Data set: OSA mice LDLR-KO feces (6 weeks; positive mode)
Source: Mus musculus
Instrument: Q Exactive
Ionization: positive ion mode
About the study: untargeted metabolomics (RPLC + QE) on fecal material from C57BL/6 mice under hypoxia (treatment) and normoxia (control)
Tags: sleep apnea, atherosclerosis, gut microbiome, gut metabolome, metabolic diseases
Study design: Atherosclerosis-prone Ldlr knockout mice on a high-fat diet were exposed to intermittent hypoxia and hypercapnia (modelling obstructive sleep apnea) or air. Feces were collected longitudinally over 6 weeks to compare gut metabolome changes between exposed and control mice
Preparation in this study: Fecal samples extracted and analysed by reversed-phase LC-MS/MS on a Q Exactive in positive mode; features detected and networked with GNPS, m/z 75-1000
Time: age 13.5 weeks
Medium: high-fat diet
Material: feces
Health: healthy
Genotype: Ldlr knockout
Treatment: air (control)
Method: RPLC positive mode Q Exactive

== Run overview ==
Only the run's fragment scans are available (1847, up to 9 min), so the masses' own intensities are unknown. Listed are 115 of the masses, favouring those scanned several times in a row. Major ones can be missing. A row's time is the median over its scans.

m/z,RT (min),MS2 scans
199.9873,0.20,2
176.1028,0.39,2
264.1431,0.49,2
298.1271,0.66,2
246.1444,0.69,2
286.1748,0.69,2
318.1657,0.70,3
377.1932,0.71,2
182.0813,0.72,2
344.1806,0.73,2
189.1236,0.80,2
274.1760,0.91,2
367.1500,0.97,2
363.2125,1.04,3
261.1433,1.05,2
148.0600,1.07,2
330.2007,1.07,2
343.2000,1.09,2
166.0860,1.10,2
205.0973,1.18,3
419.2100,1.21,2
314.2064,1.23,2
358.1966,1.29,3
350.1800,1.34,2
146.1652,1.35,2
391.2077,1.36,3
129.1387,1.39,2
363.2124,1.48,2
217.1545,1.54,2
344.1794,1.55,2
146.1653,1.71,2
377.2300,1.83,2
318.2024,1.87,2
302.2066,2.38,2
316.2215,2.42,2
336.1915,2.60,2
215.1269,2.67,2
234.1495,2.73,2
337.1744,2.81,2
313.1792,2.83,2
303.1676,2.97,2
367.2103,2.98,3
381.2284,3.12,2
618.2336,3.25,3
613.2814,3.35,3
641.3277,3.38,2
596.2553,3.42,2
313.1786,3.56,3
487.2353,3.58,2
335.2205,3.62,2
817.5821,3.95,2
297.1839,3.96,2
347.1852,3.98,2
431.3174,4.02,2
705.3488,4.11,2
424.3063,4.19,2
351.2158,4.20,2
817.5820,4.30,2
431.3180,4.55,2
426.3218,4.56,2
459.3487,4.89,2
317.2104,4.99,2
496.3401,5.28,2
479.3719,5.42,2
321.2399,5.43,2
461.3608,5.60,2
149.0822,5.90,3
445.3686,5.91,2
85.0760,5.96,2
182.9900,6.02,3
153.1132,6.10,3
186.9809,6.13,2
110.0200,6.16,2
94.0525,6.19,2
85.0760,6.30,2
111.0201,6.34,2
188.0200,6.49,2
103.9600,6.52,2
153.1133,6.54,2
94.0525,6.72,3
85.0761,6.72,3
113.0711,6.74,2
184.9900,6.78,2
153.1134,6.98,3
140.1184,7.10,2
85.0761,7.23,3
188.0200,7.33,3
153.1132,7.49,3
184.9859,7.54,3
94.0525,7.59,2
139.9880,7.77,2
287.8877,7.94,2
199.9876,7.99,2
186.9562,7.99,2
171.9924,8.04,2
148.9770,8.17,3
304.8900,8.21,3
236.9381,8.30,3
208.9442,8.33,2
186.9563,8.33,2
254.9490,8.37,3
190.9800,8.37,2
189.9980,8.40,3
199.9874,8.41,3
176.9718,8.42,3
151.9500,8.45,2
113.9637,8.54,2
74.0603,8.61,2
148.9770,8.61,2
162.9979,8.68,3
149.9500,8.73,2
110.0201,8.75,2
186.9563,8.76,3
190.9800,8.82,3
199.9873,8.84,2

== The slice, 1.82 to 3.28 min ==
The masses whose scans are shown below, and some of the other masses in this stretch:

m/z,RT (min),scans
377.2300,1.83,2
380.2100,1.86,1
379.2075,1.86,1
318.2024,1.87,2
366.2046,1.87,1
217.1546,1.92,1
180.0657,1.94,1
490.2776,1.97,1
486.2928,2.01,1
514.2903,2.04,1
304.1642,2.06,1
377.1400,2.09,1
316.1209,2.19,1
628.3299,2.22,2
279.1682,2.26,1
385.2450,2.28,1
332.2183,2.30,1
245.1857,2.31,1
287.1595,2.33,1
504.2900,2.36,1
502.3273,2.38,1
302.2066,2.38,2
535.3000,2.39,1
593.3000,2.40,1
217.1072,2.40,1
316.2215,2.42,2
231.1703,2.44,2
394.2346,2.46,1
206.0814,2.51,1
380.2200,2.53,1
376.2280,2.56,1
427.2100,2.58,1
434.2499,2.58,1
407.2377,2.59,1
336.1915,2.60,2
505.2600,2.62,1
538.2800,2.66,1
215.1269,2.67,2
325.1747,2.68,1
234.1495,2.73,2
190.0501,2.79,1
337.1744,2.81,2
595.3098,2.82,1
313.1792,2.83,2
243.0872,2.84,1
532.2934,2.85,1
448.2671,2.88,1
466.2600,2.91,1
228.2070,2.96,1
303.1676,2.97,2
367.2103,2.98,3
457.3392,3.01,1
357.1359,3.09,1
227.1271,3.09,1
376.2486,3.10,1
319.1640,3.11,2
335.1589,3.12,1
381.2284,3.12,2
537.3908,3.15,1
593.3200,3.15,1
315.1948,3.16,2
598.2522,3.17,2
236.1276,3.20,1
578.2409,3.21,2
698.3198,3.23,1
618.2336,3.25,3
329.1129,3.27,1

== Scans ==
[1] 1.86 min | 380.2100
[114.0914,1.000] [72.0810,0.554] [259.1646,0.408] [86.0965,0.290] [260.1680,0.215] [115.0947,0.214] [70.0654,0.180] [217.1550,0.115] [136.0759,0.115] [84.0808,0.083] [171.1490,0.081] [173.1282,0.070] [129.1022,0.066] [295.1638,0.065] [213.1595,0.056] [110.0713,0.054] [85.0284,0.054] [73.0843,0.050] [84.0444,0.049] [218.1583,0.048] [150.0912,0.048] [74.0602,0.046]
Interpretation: By mass alone: 86.0965 C5H12N+, 85.0284 C4H5O2+, 84.0808 C5H10N+, 72.0810 C4H10N+, 70.0654 C4H8N+. Formula: undetermined. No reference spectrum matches.

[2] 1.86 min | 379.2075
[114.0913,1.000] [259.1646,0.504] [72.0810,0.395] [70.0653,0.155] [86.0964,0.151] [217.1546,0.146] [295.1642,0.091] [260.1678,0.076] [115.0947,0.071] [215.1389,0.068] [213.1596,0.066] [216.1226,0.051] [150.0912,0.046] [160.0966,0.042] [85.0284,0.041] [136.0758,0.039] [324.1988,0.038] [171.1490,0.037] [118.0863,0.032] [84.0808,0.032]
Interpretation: C16H31N2O8+; most likely C16H30N2O8 as [M+H]+. No structure assigned.
Annotated peaks: 295.1642 C15H23N2O4+; 259.1646 C12H23N2O4+; 217.1546 C10H21N2O3+; 216.1226 C10H18NO4+; 215.1389 C10H19N2O3+; 213.1596 C11H21N2O2+; 160.0966 C7H14NO3+; 150.0912 C9H12NO+; 114.0913 C6H12NO+; 86.0964 C5H12N+; 85.0284 C4H5O2+; 72.0810 C4H10N+; 70.0653 C4H8N+

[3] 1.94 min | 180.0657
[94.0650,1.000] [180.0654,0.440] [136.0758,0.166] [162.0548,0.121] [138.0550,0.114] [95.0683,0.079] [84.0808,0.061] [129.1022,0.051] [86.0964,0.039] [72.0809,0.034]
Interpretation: [M+H]+, C9H9NO3, CC(=O)Nc1ccc(C(=O)O)cc1, 4-Acetamidobenzoic acid [level 2] No standard was run, so an isomer is possible.
Annotated peaks: 180.0654 C9H10NO3+ (precursor); 162.0548 C9H8NO2+ (loss of H2O); 138.0550 C7H8NO2+ (loss of C2H2O); 136.0758 C8H10NO+ (loss of CO2); 94.0650 C6H8N+ (loss of C3H2O3)

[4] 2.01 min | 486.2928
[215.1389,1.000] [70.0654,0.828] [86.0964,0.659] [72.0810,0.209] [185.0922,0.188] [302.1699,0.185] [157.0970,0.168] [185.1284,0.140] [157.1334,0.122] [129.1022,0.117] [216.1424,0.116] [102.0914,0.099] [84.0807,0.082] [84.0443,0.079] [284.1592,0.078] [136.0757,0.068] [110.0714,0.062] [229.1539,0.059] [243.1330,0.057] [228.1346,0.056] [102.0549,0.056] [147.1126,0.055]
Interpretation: C22H40N5O7+; most likely C22H39N5O7 as [M+H]+. No structure assigned. Likely class: Polypeptides.
Annotated peaks: 302.1699 C13H24N3O5+; 284.1592 C13H22N3O4+; 243.1330 C11H19N2O4+; 229.1539 C11H21N2O3+; 228.1346 C10H18N3O3+; 215.1389 C10H19N2O3+; 185.1284 C9H17N2O2+; 185.0922 C8H13N2O3+; 157.1334 C8H17N2O+; 157.0970 C7H13N2O2+; 147.1126 C6H15N2O2+; 136.0757 C8H10NO+; 129.1022 C6H13N2O+; 110.0714 C5H8N3+; 102.0914 C5H12NO+; 102.0549 C4H8NO2+; 86.0964 C5H12N+; 84.0807 C5H10N+; 84.0443 C4H6NO+; 72.0810 C4H10N+; 70.0654 C4H8N+

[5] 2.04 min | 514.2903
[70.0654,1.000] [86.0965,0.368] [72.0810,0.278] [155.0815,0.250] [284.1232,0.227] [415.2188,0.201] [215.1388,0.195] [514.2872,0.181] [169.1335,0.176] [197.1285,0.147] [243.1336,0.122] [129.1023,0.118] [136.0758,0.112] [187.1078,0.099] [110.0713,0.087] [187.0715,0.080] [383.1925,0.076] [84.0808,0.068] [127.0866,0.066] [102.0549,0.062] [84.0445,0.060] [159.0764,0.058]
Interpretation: C23H40N5O8+; most likely C23H39N5O8 as [M+H]+. No structure assigned.
Candidates for C23H39N5O8 [M+H]+, with the chance of each: 9% CC(C)CC(NC(=O)C(CCC(=O)O)NC(=O)CNC(=O)C1CCCN1C(=O)C(N)C(C)C)C(=O)O (in silico); 4% CCC(C)C(NC(=O)C(CCC(=O)O)NC(=O)CNC(=O)C1CCCN1C(=O)C(N)C(C)C)C(=O)O (in silico); 87% other
Annotated peaks: 514.2872 C23H40N5O8+ (precursor); 415.2188 C18H31N4O7+ (loss of C5H9NO); 383.1925 C17H27N4O6+; 284.1232 C12H18N3O5+; 243.1336 C11H19N2O4+; 215.1388 C10H19N2O3+; 197.1285 C10H17N2O2+; 187.1078 C8H15N2O3+; 187.0715 C7H11N2O4+; 169.1335 C9H17N2O+; 159.0764 C6H11N2O3+; 155.0815 C7H11N2O2+; 136.0758 C8H10NO+; 129.1023 C6H13N2O+; 127.0866 C6H11N2O+; 110.0713 C5H8N3+; 102.0549 C4H8NO2+; 86.0965 C5H12N+; 84.0808 C5H10N+; 84.0445 C4H6NO+; 72.0810 C4H10N+; 70.0654 C4H8N+

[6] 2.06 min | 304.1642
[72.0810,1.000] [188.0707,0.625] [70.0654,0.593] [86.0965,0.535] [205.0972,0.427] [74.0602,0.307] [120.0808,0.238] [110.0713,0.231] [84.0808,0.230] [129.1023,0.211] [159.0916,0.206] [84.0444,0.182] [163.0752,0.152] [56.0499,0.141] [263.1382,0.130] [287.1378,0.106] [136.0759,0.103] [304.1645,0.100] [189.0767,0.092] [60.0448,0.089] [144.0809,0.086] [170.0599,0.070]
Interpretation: [M+H]+ of C16H21N3O3. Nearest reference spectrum Val-trp, CC(C)C(N)C(=O)NC(Cc1c[nH]c2ccccc12)C(=O)O; the fit is partial, so an isomer is as likely.
Annotated peaks: 304.1645 C16H22N3O3+ (precursor); 287.1378 C16H19N2O3+ (loss of NH3); 205.0972 C11H13N2O2+ (loss of C5H9NO); 188.0707 C11H10NO2+; 170.0599 C11H8NO+; 163.0752 C10H11O2+; 159.0916 C10H11N2+; 144.0809 C10H10N+; 136.0759 C8H10NO+; 129.1023 C6H13N2O+; 120.0808 C8H10N+; 110.0713 C5H8N3+; 86.0965 C5H12N+; 84.0808 C5H10N+; 84.0444 C4H6NO+; 74.0602 C3H8NO+; 72.0810 C4H10N+; 70.0654 C4H8N+; 60.0448 C2H6NO+; 56.0499 C3H6N+

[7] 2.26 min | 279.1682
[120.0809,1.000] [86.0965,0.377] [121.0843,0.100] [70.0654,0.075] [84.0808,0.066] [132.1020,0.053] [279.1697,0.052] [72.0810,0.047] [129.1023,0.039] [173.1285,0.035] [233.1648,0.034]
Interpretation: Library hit: H-Phe-Leu-OH; C15H22N2O3; [M+H]+; CC(C)CC(NC(=O)C(N)Cc1ccccc1)C(=O)O. Alternative with the same formula: H-Leu-Phe-OH (CC(C)CC(N)C(=O)NC(Cc1ccccc1)C(=O)O).
Annotated peaks: 279.1697 C15H23N2O3+ (precursor); 233.1648 C14H21N2O+ (loss of CH2O2); 132.1020 C6H14NO2+; 129.1023 C6H13N2O+; 120.0809 C8H10N+; 86.0965 C5H12N+; 84.0808 C5H10N+; 72.0810 C4H10N+; 70.0654 C4H8N+

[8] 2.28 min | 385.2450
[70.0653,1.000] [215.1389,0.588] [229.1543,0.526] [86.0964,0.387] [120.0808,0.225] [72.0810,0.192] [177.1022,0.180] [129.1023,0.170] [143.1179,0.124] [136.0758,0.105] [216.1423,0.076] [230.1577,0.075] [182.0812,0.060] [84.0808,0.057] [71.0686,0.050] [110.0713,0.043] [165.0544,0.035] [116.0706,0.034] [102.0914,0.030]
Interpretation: C18H33N4O5+; most likely C18H32N4O5 as [M+H]+. No structure assigned. Likely class: Polypeptides.
Annotated peaks: 229.1543 C11H21N2O3+; 215.1389 C10H19N2O3+; 182.0812 C9H12NO3+; 177.1022 C10H13N2O+; 143.1179 C7H15N2O+; 136.0758 C8H10NO+; 129.1023 C6H13N2O+; 120.0808 C8H10N+; 110.0713 C5H8N3+; 86.0964 C5H12N+; 84.0808 C5H10N+; 72.0810 C4H10N+; 70.0653 C4H8N+

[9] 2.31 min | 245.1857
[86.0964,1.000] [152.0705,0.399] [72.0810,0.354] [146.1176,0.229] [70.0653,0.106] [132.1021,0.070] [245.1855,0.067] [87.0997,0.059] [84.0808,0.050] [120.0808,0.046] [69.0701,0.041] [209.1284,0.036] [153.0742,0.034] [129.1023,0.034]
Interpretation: C12H25N2O3+; most likely C12H24N2O3 as [M+H]+. No structure assigned.
Annotated peaks: 245.1855 C12H25N2O3+ (precursor); 146.1176 C7H16NO2+ (loss of C5H9NO); 132.1021 C6H14NO2+; 120.0808 C8H10N+; 86.0964 C5H12N+; 84.0808 C5H10N+; 72.0810 C4H10N+; 70.0653 C4H8N+; 69.0701 C5H9+

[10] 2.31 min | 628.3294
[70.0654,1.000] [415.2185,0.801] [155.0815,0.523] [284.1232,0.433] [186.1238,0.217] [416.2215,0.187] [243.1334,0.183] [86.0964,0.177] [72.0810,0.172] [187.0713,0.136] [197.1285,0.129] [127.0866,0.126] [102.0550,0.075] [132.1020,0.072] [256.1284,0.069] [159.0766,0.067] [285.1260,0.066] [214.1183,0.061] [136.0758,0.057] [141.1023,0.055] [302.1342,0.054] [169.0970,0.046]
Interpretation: C27H46N7O10+; most likely C27H45N7O10 as [M+H]+. No structure assigned. Likely class: Carboxylic acids and derivatives.
Annotated peaks: 415.2185 C18H31N4O7+; 284.1232 C12H18N3O5+; 256.1284 C11H18N3O4+; 214.1183 C9H16N3O3+; 197.1285 C10H17N2O2+; 186.1238 C8H16N3O2+; 169.0970 C8H13N2O2+; 159.0766 C6H11N2O3+; 155.0815 C7H11N2O2+; 141.1023 C7H13N2O+; 136.0758 C8H10NO+; 132.1020 C6H14NO2+; 127.0866 C6H11N2O+; 102.0550 C4H8NO2+; 86.0964 C5H12N+; 72.0810 C4H10N+; 70.0654 C4H8N+

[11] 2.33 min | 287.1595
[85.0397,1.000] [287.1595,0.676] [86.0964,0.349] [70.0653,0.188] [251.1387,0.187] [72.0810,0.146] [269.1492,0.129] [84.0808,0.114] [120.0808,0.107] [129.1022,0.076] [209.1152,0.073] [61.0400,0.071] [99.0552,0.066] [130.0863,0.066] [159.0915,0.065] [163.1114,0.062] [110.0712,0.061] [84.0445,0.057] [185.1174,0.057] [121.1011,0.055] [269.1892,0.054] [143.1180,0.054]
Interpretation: C13H23N2O5+; most likely C13H22N2O5 as [M+H]+. No structure assigned.
Annotated peaks: 287.1595 C13H23N2O5+ (precursor); 269.1492 C13H21N2O4+ (loss of H2O); 251.1387 C13H19N2O3+ (loss of 2 H2O); 185.1174 C10H17O3+; 163.1114 C11H15O+; 159.0915 C10H11N2+; 143.1180 C7H15N2O+; 130.0863 C6H12NO2+; 129.1022 C6H13N2O+; 121.1011 C9H13+; 120.0808 C8H10N+; 99.0552 C4H7N2O+; 86.0964 C5H12N+; 85.0397 C3H5N2O+; 84.0808 C5H10N+; 84.0445 C4H6NO+; 72.0810 C4H10N+; 70.0653 C4H8N+

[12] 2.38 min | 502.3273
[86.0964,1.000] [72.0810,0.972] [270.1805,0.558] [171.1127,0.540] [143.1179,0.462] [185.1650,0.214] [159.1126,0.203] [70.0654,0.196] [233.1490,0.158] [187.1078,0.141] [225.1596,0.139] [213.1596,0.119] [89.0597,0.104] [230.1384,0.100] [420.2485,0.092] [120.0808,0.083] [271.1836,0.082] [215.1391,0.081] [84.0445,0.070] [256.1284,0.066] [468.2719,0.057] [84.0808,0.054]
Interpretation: C23H44N5O7+; most likely C23H43N5O7 as [M+H]+. No structure assigned. Likely class: Carboxylic acids and derivatives.
Annotated peaks: 270.1805 C13H24N3O3+; 256.1284 C11H18N3O4+; 233.1490 C10H21N2O4+; 225.1596 C12H21N2O2+; 215.1391 C10H19N2O3+; 213.1596 C11H21N2O2+; 187.1078 C8H15N2O3+; 185.1650 C10H21N2O+; 171.1127 C8H15N2O2+; 159.1126 C7H15N2O2+; 143.1179 C7H15N2O+; 120.0808 C8H10N+; 89.0597 C4H9O2+; 86.0964 C5H12N+; 84.0808 C5H10N+; 84.0445 C4H6NO+; 72.0810 C4H10N+; 70.0654 C4H8N+

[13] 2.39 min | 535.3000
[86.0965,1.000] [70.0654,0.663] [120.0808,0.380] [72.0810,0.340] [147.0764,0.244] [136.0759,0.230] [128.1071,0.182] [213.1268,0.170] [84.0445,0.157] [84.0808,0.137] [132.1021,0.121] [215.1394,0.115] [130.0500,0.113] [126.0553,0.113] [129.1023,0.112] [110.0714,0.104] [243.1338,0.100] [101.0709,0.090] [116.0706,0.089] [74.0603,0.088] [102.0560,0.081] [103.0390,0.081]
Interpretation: By mass alone: 130.0500 C5H8NO3+, 120.0808 C8H10N+, 116.0706 C5H10NO2+, 103.0390 C4H7O3+, 102.0560 C4H8NO2+, 101.0709 C4H9N2O+, 86.0965 C5H12N+, 84.0808 C5H10N+, 84.0445 C4H6NO+, 74.0603 C3H8NO+, 72.0810 C4H10N+, 70.0654 C4H8N+. Candidate ion formulas, none certain: C28H43N2O8+, score 0.11. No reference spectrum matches.

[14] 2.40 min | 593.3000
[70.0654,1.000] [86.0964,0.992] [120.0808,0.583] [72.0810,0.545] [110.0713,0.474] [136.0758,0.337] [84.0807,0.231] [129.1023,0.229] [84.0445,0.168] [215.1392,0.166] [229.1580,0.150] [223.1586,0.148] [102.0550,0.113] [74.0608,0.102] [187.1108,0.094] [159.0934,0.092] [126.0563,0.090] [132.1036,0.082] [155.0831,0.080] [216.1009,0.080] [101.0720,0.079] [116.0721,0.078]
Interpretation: By mass alone: 120.0808 C8H10N+, 102.0550 C4H8NO2+, 101.0720 C4H9N2O+, 86.0964 C5H12N+, 84.0807 C5H10N+, 84.0445 C4H6NO+, 74.0608 C3H8NO+, 72.0810 C4H10N+, 70.0654 C4H8N+. Formula: undetermined. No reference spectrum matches.

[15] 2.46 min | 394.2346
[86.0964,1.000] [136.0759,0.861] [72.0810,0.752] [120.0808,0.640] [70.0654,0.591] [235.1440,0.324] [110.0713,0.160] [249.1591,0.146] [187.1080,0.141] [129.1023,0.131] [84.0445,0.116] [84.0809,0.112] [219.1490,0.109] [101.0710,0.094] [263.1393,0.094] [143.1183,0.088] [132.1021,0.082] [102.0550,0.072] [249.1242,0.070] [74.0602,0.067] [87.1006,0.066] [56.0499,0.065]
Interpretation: C20H32N3O5+; most likely C20H31N3O5 as [M+H]+. No structure assigned.
Annotated peaks: 263.1393 C14H19N2O3+; 249.1591 C14H21N2O2+; 249.1242 C13H17N2O3+; 235.1440 C13H19N2O2+; 219.1490 C13H19N2O+; 187.1080 C8H15N2O3+; 143.1183 C7H15N2O+; 136.0759 C8H10NO+; 132.1021 C6H14NO2+; 129.1023 C6H13N2O+; 120.0808 C8H10N+; 110.0713 C5H8N3+; 102.0550 C4H8NO2+; 101.0710 C4H9N2O+; 86.0964 C5H12N+; 84.0809 C5H10N+; 84.0445 C4H6NO+; 74.0602 C3H8NO+; 72.0810 C4H10N+; 70.0654 C4H8N+; 56.0499 C3H6N+

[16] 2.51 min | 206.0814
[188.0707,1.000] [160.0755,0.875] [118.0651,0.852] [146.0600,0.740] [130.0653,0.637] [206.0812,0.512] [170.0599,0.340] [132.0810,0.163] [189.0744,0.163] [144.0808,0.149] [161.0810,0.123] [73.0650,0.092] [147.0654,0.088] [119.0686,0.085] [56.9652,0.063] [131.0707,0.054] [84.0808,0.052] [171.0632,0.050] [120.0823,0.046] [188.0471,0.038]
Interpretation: C11H11NO3, seen as [M+H]+. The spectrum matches Indolelactic acid, O=C(O)C(O)Cc1c[nH]c2ccccc12 (MSI level 2).
Annotated peaks: 206.0812 C11H12NO3+ (precursor); 188.0707 C11H10NO2+ (loss of H2O); 170.0599 C11H8NO+ (loss of 2 H2O); 160.0755 C10H10NO+ (loss of CH2O2); 146.0600 C9H8NO+ (loss of C2H4O2); 144.0808 C10H10N+ (loss of CH2O3); 132.0810 C9H10N+ (piece *Cc1c[nH]c2ccccc12); 130.0653 C9H8N+ indolylmethyl (quinolinium); 118.0651 C8H8N+ (piece *c1c[nH]c2ccccc12)

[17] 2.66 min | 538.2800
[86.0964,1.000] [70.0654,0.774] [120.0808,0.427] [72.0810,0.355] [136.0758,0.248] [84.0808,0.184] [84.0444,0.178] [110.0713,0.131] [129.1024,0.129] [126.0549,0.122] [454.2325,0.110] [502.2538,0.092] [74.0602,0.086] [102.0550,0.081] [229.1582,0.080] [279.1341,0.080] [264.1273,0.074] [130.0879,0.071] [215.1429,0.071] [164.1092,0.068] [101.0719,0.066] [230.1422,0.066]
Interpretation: By mass alone: 120.0808 C8H10N+, 102.0550 C4H8NO2+, 101.0719 C4H9N2O+, 86.0964 C5H12N+, 84.0808 C5H10N+, 84.0444 C4H6NO+, 74.0602 C3H8NO+, 72.0810 C4H10N+, 70.0654 C4H8N+. Formula: undetermined. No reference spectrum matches.

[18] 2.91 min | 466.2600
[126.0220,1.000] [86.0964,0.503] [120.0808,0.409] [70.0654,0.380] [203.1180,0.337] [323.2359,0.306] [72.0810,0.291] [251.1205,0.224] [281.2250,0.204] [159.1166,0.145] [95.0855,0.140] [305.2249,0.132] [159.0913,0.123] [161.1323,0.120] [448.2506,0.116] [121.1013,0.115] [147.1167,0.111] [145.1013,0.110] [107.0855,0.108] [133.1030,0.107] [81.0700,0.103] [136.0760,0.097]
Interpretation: The ion is C25H40NO5S+. This scan alone may not settle the call.
Annotated peaks: 448.2506 C25H38NO4S+ (loss of H2O); 323.2359 C23H31O+; 305.2249 C23H29+; 281.2250 C21H29+; 161.1323 C12H17+; 159.1166 C12H15+; 147.1167 C11H15+; 145.1013 C11H13+; 136.0760 C8H10NO+; 126.0220 C2H8NO3S+; 121.1013 C9H13+; 120.0808 C8H10N+; 107.0855 C8H11+; 95.0855 C7H11+; 86.0964 C5H12N+; 81.0700 C6H9+; 72.0810 C4H10N+; 70.0654 C4H8N+

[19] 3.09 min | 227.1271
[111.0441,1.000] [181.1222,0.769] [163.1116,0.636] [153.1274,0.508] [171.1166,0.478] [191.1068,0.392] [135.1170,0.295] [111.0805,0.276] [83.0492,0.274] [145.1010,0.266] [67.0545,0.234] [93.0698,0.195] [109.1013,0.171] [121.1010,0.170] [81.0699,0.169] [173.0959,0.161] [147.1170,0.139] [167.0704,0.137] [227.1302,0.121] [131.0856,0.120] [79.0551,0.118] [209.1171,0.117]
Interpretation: C12H19O4+; most likely C12H18O4 as [M+H]+. No structure assigned.
Annotated peaks: 227.1302 C12H19O4+ (precursor); 209.1171 C12H17O3+ (loss of H2O); 191.1068 C12H15O2+ (loss of 2 H2O); 181.1222 C11H17O2+ (loss of CH2O2); 173.0959 C12H13O+ (loss of 3 H2O); 167.0704 C9H11O3+ (loss of C3H8O); 163.1116 C11H15O+ (loss of CH2O2 + H2O); 153.1274 C10H17O+ (loss of C2H2O3); 147.1170 C11H15+ (loss of CH4O4); 145.1010 C11H13+; 135.1170 C10H15+ (loss of C2H4O4); 131.0856 C10H11+; 121.1010 C9H13+; 111.0805 C7H11O+; 111.0441 C6H7O2+; 109.1013 C8H13+; 93.0698 C7H9+; 83.0492 C5H7O+; 81.0699 C6H9+; 79.0551 C6H7+; 67.0545 C5H7+

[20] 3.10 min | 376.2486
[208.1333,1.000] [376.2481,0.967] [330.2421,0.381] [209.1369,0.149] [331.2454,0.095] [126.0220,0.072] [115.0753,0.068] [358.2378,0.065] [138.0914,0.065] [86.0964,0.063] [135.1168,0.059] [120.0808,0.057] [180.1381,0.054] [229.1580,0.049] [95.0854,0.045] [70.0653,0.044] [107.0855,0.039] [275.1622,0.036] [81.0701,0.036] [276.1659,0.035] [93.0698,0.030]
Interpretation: C22H34NO4+; most likely C22H33NO4 as [M+H]+. No structure assigned.
Candidates for C22H33NO4 [M+H]+, with the chance of each: 12% CC1(C(=O)O)CCCC2(C)C1CCC1(C)C3=C(CCC12)CN(CCO)C3=O (in silico); 3% CC1(C(=O)O)CCCC2(C)C1CCC1(C)C3=C(CCC12)C(=O)N(CCO)C3 (in silico); 85% other
Annotated peaks: 376.2481 C22H34NO4+ (precursor); 358.2378 C22H32NO3+ (loss of H2O); 330.2421 C21H32NO2+ (loss of CH2O2); 229.1580 C16H21O+; 208.1333 C12H18NO2+; 180.1381 C11H18NO+; 138.0914 C8H12NO+; 135.1168 C10H15+; 120.0808 C8H10N+; 115.0753 C6H11O2+; 95.0854 C7H11+; 86.0964 C5H12N+; 70.0653 C4H8N+

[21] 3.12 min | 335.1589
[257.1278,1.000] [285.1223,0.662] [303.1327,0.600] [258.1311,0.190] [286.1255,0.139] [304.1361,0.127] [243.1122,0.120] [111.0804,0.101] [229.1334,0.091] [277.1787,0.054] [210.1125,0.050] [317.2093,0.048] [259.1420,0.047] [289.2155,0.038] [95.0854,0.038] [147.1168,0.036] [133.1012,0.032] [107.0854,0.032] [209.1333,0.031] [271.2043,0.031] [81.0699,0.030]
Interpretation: C17H23N2O5+; most likely C17H22N2O5 as [M+H]+. No structure assigned.
Annotated peaks: 303.1327 C16H19N2O4+ (loss of CH4O); 285.1223 C16H17N2O3+; 257.1278 C15H17N2O2+ (loss of C2H6O3); 243.1122 C14H15N2O2+ (loss of C3H8O3); 229.1334 C14H17N2O+; 210.1125 C11H16NO3+; 111.0804 C7H11O+

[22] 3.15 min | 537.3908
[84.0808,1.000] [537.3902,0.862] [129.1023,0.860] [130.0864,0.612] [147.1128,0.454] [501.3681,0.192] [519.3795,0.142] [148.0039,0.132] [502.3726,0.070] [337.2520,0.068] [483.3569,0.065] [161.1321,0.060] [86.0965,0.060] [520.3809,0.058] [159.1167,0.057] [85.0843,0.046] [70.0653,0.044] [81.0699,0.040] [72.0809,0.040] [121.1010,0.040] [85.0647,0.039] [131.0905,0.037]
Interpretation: C30H53N2O6+; most likely C30H52N2O6 as [M+H]+. No structure assigned.
Candidates for C30H52N2O6 [M+H]+, with the chance of each: 7% Lys-bMCA, CC(CCC(=O)NC(CCCCN)C(=O)O)C1CCC2C3C(O)C(O)C4CC(O)CCC4(C)C3CCC12C (in silico); 5% Lys-CA, CC(CCC(=O)NC(CCCCN)C(=O)O)C1CCC2C3C(O)CC4CC(O)CCC4(C)C3CC(O)C12C; 88% other
Annotated peaks: 537.3902 C30H53N2O6+ (precursor); 519.3795 C30H51N2O5+ (loss of H2O); 501.3681 C30H49N2O4+ (loss of 2 H2O); 483.3569 C30H47N2O3+ (loss of 3 H2O); 161.1321 C12H17+; 159.1167 C12H15+; 147.1128 C6H15N2O2+; 130.0864 C6H12NO2+; 129.1023 C6H13N2O+; 86.0965 C5H12N+; 84.0808 C5H10N+; 81.0699 C6H9+; 70.0653 C4H8N+

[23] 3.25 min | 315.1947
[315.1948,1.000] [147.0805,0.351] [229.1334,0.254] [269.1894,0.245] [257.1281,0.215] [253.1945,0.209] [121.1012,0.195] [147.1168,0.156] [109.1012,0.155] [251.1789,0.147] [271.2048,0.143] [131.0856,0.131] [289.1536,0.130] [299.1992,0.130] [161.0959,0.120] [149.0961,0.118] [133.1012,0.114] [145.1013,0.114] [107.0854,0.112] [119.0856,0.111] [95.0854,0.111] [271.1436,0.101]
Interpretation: The ion is C20H27O3+.
Annotated peaks: 315.1948 C20H27O3+ (precursor); 271.2048 C19H27O+ (loss of CO2); 269.1894 C19H25O+ (loss of CH2O2); 253.1945 C19H25+ (loss of CH2O3); 251.1789 C19H23+ (loss of CH2O2 + H2O); 161.0959 C11H13O+; 149.0961 C10H13O+; 147.1168 C11H15+; 147.0805 C10H11O+; 145.1013 C11H13+; 133.1012 C10H13+; 131.0856 C10H11+; 121.1012 C9H13+; 119.0856 C9H11+; 109.1012 C8H13+; 107.0854 C8H11+; 95.0854 C7H11+

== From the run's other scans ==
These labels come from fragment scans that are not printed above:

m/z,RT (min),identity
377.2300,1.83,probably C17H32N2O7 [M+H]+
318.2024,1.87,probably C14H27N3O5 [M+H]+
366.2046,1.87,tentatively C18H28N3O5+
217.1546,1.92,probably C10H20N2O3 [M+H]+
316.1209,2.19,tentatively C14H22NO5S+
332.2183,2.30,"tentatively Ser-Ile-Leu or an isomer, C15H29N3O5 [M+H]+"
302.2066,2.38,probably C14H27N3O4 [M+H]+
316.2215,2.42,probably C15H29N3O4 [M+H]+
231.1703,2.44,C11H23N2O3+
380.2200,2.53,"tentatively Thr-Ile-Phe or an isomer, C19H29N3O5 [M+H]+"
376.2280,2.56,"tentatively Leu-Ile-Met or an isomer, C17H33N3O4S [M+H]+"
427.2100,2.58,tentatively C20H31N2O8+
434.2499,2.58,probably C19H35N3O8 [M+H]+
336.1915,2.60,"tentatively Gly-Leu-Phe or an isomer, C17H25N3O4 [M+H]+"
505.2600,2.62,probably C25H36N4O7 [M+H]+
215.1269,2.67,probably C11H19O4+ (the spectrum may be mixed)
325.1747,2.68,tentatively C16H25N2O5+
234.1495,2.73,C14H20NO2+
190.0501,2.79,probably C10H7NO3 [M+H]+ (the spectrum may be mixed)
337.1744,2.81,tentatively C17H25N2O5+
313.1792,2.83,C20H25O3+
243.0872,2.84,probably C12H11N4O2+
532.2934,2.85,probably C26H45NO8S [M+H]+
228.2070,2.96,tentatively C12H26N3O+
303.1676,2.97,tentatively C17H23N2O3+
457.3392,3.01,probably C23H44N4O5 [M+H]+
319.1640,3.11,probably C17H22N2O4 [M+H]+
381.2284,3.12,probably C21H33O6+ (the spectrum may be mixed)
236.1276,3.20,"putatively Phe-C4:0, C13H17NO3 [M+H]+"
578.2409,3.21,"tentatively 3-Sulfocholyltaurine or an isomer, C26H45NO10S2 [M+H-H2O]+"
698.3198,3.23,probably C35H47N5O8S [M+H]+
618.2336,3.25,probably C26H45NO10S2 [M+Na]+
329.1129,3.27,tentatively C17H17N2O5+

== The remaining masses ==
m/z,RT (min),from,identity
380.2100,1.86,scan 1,unassigned
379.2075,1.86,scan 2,probably C16H30N2O8 [M+H]+
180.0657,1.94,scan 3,"putatively 4-Acetamidobenzoic acid, C9H9NO3 [M+H]+"
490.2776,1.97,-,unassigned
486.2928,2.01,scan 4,probably C22H39N5O7 [M+H]+
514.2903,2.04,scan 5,probably C23H39N5O8 [M+H]+
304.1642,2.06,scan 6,"tentatively Val-trp or an isomer, C16H21N3O3 [M+H]+"
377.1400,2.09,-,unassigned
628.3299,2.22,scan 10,probably C27H45N7O10 [M+H]+
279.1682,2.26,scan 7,"putatively H-Phe-Leu-OH or an isomer, C15H22N2O3 [M+H]+"
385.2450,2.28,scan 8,probably C18H32N4O5 [M+H]+
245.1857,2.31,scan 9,probably C12H24N2O3 [M+H]+
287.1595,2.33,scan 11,probably C13H22N2O5 [M+H]+
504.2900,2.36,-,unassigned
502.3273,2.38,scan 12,probably C23H43N5O7 [M+H]+
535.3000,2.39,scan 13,unassigned
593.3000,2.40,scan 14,unassigned
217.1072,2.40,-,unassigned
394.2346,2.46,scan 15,probably C20H31N3O5 [M+H]+
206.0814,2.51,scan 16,"putatively Indolelactic acid, C11H11NO3 [M+H]+"
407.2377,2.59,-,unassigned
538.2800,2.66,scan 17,unassigned
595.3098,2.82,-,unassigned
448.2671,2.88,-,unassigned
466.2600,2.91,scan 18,probably C25H40NO5S+
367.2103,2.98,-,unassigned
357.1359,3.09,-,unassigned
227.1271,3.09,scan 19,probably C12H18O4 [M+H]+
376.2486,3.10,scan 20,probably C22H33NO4 [M+H]+
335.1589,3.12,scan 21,probably C17H22N2O5 [M+H]+
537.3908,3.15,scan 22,probably C30H52N2O6 [M+H]+
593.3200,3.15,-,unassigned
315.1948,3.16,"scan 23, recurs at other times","C20H27O3+ (perhaps background, or a peak's tail)"
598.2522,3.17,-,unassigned